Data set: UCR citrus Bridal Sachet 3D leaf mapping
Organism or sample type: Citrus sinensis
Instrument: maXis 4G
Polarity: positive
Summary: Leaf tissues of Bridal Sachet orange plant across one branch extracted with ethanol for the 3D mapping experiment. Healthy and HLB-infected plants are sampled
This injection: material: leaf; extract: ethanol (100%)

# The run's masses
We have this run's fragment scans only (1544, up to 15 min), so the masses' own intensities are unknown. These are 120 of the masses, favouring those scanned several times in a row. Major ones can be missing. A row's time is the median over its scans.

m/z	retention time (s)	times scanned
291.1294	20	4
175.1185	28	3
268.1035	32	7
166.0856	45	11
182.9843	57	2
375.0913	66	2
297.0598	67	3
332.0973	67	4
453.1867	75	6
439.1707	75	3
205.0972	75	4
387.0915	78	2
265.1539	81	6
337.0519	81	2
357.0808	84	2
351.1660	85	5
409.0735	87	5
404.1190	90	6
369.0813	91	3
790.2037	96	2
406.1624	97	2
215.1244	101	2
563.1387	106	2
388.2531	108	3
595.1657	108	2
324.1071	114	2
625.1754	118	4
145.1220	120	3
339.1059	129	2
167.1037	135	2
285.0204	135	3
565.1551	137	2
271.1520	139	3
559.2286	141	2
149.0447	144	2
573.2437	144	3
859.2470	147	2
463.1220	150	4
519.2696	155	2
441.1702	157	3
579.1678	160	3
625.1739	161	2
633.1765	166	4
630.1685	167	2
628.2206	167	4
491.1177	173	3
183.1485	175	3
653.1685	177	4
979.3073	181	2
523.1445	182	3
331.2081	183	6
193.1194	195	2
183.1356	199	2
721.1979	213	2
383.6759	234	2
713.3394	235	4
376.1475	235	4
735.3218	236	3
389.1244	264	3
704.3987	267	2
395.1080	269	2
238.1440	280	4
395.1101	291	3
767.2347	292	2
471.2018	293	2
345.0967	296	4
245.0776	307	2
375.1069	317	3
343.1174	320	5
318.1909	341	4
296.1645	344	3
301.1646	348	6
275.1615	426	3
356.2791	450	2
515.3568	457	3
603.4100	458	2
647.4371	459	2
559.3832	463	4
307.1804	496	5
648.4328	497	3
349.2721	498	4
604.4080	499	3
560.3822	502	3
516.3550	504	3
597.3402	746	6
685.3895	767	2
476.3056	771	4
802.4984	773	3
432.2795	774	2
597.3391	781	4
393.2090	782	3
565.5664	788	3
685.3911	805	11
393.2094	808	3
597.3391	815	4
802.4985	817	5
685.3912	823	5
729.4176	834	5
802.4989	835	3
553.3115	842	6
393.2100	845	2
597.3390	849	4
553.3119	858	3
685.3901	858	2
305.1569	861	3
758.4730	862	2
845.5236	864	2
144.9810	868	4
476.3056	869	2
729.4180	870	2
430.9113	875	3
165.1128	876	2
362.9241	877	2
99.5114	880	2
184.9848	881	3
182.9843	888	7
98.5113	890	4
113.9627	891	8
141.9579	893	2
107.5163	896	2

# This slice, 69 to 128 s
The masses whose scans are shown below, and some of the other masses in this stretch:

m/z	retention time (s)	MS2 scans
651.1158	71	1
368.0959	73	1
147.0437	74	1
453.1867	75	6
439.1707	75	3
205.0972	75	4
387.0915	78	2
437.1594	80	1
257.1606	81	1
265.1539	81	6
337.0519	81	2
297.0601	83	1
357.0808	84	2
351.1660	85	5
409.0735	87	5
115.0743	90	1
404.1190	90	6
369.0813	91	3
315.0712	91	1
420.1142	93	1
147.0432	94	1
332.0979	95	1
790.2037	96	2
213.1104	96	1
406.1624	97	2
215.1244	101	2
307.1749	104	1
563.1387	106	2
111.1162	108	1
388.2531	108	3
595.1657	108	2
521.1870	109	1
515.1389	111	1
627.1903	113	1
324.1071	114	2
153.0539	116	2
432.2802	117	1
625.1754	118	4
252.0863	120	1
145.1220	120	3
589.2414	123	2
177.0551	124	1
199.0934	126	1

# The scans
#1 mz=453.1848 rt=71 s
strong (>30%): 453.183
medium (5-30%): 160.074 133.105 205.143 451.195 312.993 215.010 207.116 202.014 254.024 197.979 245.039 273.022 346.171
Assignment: Likely formula C21H28N2O9 ([M+H]+, ion C21H29N2O9+). A better scan would help confirm this. Estimated probability 0.84.
Chance of each structure for C21H28N2O9 [M+H]+:
  CN(C)CCc1c[nH]c2ccc(OC3OC(COC(=O)CC(=O)O)C(O)C(O)C3O)cc12 (in silico), p=0.10
  CN(C)CCc1c[nH]c2cccc(OC3OC(COC(=O)CC(=O)O)C(O)C(O)C3O)c12 (in silico), p=0.05
  none of these, p=0.85
Fragment ions:
  160.074 C10H10NO+
  205.143 C10H21O4+
  207.116 C16H15+
  273.022 C10H9O9+
  453.183 C21H29N2O9+ (precursor)

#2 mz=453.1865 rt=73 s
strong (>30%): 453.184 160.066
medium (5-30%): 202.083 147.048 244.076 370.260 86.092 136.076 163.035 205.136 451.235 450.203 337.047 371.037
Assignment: Ion formula C21H29N2O9+; adduct and structure open. A better scan would help confirm this.

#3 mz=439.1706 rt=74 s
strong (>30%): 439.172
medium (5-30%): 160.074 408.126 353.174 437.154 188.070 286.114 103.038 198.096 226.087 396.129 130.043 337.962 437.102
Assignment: Likely formula C20H26N2O9 ([M+H]+, ion C20H27N2O9+). A better scan would help confirm this. Estimated probability 0.93.
Chance of each structure for C20H26N2O9 [M+H]+:
  CNCCc1c[nH]c2ccc(OC3OC(COC(=O)CC(=O)O)C(O)C(O)C3O)cc12 (in silico), p=0.16
  none of these, p=0.84
Fragment ions:
  103.038 C4H7O3+
  160.074 C10H10NO+
  188.070 C11H10NO2+
  198.096 C6H16NO6+
  226.087 C14H12NO2+
  286.114 C9H20NO9+
  396.129 C18H22NO9+
  408.126 C19H22NO9+
  439.172 C20H27N2O9+ (precursor)

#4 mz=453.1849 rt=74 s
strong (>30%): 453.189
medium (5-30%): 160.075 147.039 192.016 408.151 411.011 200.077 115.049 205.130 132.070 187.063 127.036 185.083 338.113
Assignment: Likely formula C21H28N2O9 ([M+H]+, ion C21H29N2O9+). A better scan would help confirm this. Estimated probability 0.88.
Chance of each structure for C21H28N2O9 [M+H]+:
  CN(C)CCc1c[nH]c2ccc(OC3OC(COC(=O)CC(=O)O)C(O)C(O)C3O)cc12 (in silico), p=0.10
  CN(C)CCc1c[nH]c2cccc(OC3OC(COC(=O)CC(=O)O)C(O)C(O)C3O)c12 (in silico), p=0.05
  none of these, p=0.85
Fragment ions:
  115.049 C4H7N2O2+
  147.039 C4H7N2O4+
  160.075 C10H10NO+
  200.077 C5H14NO7+
  453.189 C21H29N2O9+ (precursor)

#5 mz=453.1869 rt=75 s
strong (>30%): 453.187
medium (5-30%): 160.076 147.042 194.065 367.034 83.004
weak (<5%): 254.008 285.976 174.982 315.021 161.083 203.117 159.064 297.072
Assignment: Likely formula C21H28N2O9 ([M+H]+, ion C21H29N2O9+). A better scan would help confirm this. Estimated probability 0.90.
Chance of each structure for C21H28N2O9 [M+H]+:
  CN(C)CCc1c[nH]c2ccc(OC3OC(COC(=O)CC(=O)O)C(O)C(O)C3O)cc12 (in silico), p=0.10
  CN(C)CCc1c[nH]c2cccc(OC3OC(COC(=O)CC(=O)O)C(O)C(O)C3O)c12 (in silico), p=0.05
  none of these, p=0.85
Fragment ions:
  147.042 C9H7O2+
  159.064 C7H11O4+
  160.076 C10H10NO+
  194.065 C6H12NO6+
  203.117 C12H15N2O+
  297.072 C12H13N2O7+
  453.187 C21H29N2O9+ (precursor)

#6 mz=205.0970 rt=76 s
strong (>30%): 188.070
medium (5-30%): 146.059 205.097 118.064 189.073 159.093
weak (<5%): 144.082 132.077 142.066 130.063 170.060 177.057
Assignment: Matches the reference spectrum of Tryptophan. Formula C11H12N2O2, ion [M+H]+, structure NC(Cc1c[nH]c2ccccc12)C(=O)O. The spectrum does not separate it from O=C(O)CNCc1c[nH]c2ccccc12.
Fragment ions:
  118.064 C8H8N+
  144.082 C10H10N+
  146.059 C9H8NO+
  170.060 C11H8NO+
  188.070 C11H10NO2+
  205.097 C11H13N2O2+ (precursor)

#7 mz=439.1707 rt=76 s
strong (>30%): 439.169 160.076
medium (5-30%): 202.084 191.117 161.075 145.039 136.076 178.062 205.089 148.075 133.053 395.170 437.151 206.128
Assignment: Likely formula C20H26N2O9 ([M+H]+, ion C20H27N2O9+). A better scan would help confirm this. Estimated probability 0.93.
Chance of each structure for C20H26N2O9 [M+H]+:
  CNCCc1c[nH]c2ccc(OC3OC(COC(=O)CC(=O)O)C(O)C(O)C3O)cc12 (in silico), p=0.16
  none of these, p=0.84
Fragment ions:
  136.076 C8H10NO+
  145.039 C8H5N2O+
  148.075 C9H10NO+
  160.076 C10H10NO+
  191.117 C11H15N2O+
  202.084 C12H12NO2+
  439.169 C20H27N2O9+ (precursor)

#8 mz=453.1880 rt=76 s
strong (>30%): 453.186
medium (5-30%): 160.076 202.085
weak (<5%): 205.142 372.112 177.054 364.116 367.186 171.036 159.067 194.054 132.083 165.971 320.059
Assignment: Likely formula C21H28N2O9 ([M+H]+, ion C21H29N2O9+). A better scan would help confirm this. Estimated probability 0.90.
Chance of each structure for C21H28N2O9 [M+H]+:
  CN(C)CCc1c[nH]c2ccc(OC3OC(COC(=O)CC(=O)O)C(O)C(O)C3O)cc12 (in silico), p=0.10
  CN(C)CCc1c[nH]c2cccc(OC3OC(COC(=O)CC(=O)O)C(O)C(O)C3O)c12 (in silico), p=0.05
  none of these, p=0.85
Fragment ions:
  160.076 C10H10NO+
  177.054 C10H9O3+
  202.085 C12H12NO2+
  205.142 C10H21O4+
  364.116 C21H18NO5+
  367.186 C18H27N2O6+

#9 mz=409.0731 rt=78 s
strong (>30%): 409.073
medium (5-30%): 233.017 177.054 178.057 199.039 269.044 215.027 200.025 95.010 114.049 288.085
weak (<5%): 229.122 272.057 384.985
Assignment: Ion formula C16H18NaO11+; adduct and structure open. Estimated probability 0.97. Class: Organooxygen compounds. A better scan would help confirm this.
Fragment ions:
  95.010 C3H4NaO2+
  177.054 C10H9O3+
  199.039 C12H7O3+
  409.073 C16H18NaO11+ (precursor)

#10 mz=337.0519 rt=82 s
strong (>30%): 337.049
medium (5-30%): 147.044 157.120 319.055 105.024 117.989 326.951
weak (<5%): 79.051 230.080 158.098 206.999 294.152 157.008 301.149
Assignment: Ion formula C13H14NaO9+; adduct and structure open. This ion alone may not settle the call.

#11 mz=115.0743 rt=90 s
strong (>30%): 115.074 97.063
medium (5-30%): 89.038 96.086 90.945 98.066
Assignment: Likely formula C6H10O2 ([M+H]+, ion C6H11O2+). Estimated probability 0.99.
Fragment ions:
  97.063 C6H9O+
  115.074 C6H11O2+ (precursor)

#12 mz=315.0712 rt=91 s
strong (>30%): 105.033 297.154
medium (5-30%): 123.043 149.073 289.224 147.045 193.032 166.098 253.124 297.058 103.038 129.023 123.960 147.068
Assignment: Tentatively 2-benzoyloxy-3,4,5-trihydroxyhexanedioic acid, O=C(OC(C(=O)O)C(O)C(O)C(O)C(=O)O)c1ccccc1 (C13H14O9, [M+H]+). A better scan would help confirm this. Estimated probability 0.59.
Chance of each structure for C13H14O9 [M+H]+:
  2-benzoyloxy-3,4,5-trihydroxyhexanedioic acid, O=C(OC(C(=O)O)C(O)C(O)C(O)C(=O)O)c1ccccc1, p=0.59
  none of these, p=0.41
Fragment ions:
  103.038 C4H7O3+
  105.033 C7H5O+
  123.043 C7H7O2+
  147.045 C9H7O2+
  193.032 C6H9O7+
  297.058 C13H13O8+

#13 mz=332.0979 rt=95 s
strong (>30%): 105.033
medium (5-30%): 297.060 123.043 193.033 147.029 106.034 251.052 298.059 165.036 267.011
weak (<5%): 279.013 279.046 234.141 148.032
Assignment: Appears at about the same time as scan 12, and the two masses fit one molecule, C13H14O9, as [M+H]+ there and [M+NH4]+ here. The ion is then C13H18NO9+.
Fragment ions:
  105.033 C7H5O+
  123.043 C7H7O2+
  147.029 C5H7O5+
  193.033 C6H9O7+
  251.052 C12H11O6+
  297.060 C13H13O8+

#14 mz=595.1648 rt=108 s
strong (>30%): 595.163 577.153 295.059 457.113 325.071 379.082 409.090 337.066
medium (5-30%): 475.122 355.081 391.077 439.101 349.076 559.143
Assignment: Tentative: Vicenin 2 (C27H30O15, [M+H]+), O1C(CO)C(O)C(O)C(O)C1c1c(O)c(C2OC(CO)C(O)C(O)C2O)c(O)c2c(=O)cc(-c3ccc(O)cc3)oc12, or a close isomer. The spectrum does not separate it from 5,7-dihydroxy-3-(4-hydroxyphenyl)-6,8-bis[3,4,5-trihydroxy-6-(hydroxymethyl)oxan-2-yl]chromen-4-one (O=c1c(-c2ccc(O)cc2)coc2c(C3OC(CO)C(O)C(O)C3O)c(O)c(C3OC(CO)C(O)C(O)C3O)c(O)c12).
Fragment ions:
  295.059 C17H11O5+
  325.071 C18H13O6+
  349.076 C13H17O11+
  355.081 C19H15O7+
  475.122 C23H23O11+
  559.143 C27H27O13+
  577.153 C27H29O14+
  595.163 C27H31O15+ (precursor)

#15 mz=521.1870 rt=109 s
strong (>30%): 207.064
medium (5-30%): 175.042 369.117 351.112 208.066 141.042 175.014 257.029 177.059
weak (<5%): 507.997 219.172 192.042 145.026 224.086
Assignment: Ion formula probably C22H33O14+. A better scan would help confirm this. Estimated probability 0.78.
Fragment ions:
  207.064 C11H11O4+
  219.172 C15H23O+
  257.029 C10H9O8+
  351.112 C10H23O13+
  369.117 C17H21O9+

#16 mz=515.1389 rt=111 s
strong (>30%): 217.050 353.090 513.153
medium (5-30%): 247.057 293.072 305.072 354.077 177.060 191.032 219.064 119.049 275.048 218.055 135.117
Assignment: Ion formula C22H27O14+; adduct and structure open. A better scan would help confirm this. Estimated probability 0.91.
Fragment ions:
  119.049 C8H7O+
  135.117 C10H15+
  191.032 C10H7O4+
  217.050 C12H9O4+
  219.064 C12H11O4+
  247.057 C13H11O5+
  293.072 C7H17O12+
  305.072 C8H17O12+

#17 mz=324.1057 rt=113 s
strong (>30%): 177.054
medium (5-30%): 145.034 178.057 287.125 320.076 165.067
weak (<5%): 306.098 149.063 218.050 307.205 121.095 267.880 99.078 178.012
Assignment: Ion formula C15H18NO7+; adduct and structure open. A better scan would help confirm this. Estimated probability 0.97.
Fragment ions:
  177.054 C10H9O3+
  306.098 C15H16NO6+

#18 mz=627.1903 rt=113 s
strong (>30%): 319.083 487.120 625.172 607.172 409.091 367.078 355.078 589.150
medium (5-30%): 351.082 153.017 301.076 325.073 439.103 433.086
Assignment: Likely formula C28H34O16 ([M+H]+, ion C28H35O16+).

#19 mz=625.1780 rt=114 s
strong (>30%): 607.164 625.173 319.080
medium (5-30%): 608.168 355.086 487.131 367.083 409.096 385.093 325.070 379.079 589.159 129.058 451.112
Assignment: Ion formula probably C28H33O16+. Estimated probability 0.89.
Fragment ions:
  319.080 C16H15O7+
  325.070 C18H13O6+
  355.086 C12H19O12+
  409.096 C15H21O13+
  487.131 C17H27O16+
  607.164 C28H31O15+
  625.173 C28H33O16+ (precursor)

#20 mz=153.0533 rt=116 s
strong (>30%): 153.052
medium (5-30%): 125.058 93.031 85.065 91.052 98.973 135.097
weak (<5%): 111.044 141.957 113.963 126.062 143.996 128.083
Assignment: Neutral losses: CO to 125.058, C2H4O2 to 93.031.

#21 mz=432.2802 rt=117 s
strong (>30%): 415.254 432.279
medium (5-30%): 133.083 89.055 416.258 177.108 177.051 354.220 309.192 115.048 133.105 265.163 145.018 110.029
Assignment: Ion formula probably C18H42NO10+. A better scan would help confirm this.

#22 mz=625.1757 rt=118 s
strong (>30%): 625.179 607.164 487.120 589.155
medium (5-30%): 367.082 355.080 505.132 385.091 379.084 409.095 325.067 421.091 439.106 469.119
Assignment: Ion formula C28H33O16+; adduct and structure open. A better scan would help confirm this. Estimated probability 0.97.
Fragment ions:
  325.067 C18H13O6+
  355.080 C19H15O7+
  379.084 C14H19O12+
  385.091 C20H17O8+
  409.095 C15H21O13+
  439.106 C16H23O14+
  469.119 C17H25O15+
  487.120 C24H23O11+
  505.132 C24H25O12+
  589.155 C28H29O14+
  607.164 C28H31O15+
  625.179 C28H33O16+ (precursor)

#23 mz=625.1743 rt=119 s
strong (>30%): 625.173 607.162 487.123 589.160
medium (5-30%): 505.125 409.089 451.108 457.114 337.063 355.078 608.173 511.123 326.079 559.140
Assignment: Ion formula C28H33O16+; adduct and structure open. Estimated probability 0.98.
Fragment ions:
  355.078 C19H15O7+
  451.108 C17H23O14+
  559.140 C27H27O13+
  607.162 C28H31O15+
  625.173 C28H33O16+ (precursor)

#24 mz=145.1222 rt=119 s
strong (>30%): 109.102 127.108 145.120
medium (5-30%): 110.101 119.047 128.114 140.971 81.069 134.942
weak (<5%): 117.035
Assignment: Ion formula C8H17O2+; adduct and structure open. A better scan would help confirm this.

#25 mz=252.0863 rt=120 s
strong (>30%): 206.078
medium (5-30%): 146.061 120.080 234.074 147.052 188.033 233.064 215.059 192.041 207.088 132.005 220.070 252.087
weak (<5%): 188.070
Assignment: Ion formula C12H14NO5+; adduct and structure open.

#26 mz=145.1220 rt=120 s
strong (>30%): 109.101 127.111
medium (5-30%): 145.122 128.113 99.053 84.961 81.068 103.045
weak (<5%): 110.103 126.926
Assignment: Likely formula C8H16O2 ([M+H]+, ion C8H17O2+). Estimated probability 0.85.
Chance of each structure for C8H16O2 [M+H]+:
  Tetrahydro-2,5-dimethyl-2H-pyranmethanol, CC1CCC(C)(CO)OC1, p=0.13
  none of these, p=0.87
Fragment ions:
  81.068 C6H9+
  109.101 C8H13+
  127.111 C8H15O+
  145.122 C8H17O2+ (precursor)

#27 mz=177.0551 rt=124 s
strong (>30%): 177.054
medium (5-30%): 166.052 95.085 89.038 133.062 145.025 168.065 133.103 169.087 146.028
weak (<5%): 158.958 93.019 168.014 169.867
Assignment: Likely formula C10H8O3 ([M+H]+, ion C10H9O3+).

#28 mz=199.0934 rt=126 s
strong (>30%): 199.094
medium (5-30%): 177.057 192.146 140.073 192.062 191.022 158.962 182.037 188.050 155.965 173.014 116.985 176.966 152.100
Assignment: Ion formula probably C8H16NaO4+. This ion alone may not settle the call.

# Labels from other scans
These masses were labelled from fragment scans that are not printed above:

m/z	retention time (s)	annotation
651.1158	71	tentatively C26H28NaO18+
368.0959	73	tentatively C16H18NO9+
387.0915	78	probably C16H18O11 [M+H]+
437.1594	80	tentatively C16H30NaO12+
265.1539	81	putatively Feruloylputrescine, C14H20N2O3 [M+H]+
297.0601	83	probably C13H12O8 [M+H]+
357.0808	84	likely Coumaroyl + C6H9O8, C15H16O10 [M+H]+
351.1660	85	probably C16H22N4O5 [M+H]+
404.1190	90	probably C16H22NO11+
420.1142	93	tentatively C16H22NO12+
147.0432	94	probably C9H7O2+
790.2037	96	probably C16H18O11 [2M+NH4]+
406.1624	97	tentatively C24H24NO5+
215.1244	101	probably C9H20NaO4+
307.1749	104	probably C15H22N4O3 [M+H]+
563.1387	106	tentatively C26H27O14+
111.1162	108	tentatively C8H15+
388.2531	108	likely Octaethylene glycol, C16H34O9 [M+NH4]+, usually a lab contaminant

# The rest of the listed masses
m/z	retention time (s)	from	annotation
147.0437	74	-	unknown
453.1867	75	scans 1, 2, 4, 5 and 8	probably C21H28N2O9 [M+H]+
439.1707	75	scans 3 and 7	probably C20H26N2O9 [M+H]+
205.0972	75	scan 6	putatively Tryptophan or an isomer, C11H12N2O2 [M+H]+
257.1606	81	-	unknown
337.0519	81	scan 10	probably C13H14NaO9+
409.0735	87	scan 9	probably C16H18NaO11+
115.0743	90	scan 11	probably C6H10O2 [M+H]+
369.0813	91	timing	probably [M+H-H2O]+ of the molecule that gives 790.2037 (C16H18O11)
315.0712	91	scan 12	tentatively 2-benzoyloxy-3,4,5-trihydroxyhexanedioic acid, C13H14O9 [M+H]+
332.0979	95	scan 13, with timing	probably [M+NH4]+ of the molecule that gives 315.0712 (C13H14O9)
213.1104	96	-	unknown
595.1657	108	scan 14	tentatively Vicenin 2 or an isomer, C27H30O15 [M+H]+
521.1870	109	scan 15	tentatively C22H33O14+
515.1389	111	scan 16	probably C22H27O14+
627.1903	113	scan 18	probably C28H34O16 [M+H]+
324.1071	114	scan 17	probably C15H18NO7+
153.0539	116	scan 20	unknown
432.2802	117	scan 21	tentatively C18H42NO10+
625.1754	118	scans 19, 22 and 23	tentatively C28H33O16+
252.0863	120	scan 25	probably C12H14NO5+
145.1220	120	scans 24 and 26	probably C8H16O2 [M+H]+
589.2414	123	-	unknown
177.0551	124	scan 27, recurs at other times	probably C10H8O3 [M+H]+ (perhaps background, or a peak's tail)
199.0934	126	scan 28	tentatively C8H16NaO4+

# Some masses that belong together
- At 91 s, 2 masses probably come from one molecule, tentatively 2-benzoyloxy-3,4,5-trihydroxyhexanedioic acid (C13H14O9): 315.0712 [M+H]+ and 332.0979 [M+NH4]+.
- At 96 s, 2 masses probably come from one molecule, C16H18O11: 790.2037 [2M+NH4]+ and 369.0813 [M+H-H2O]+.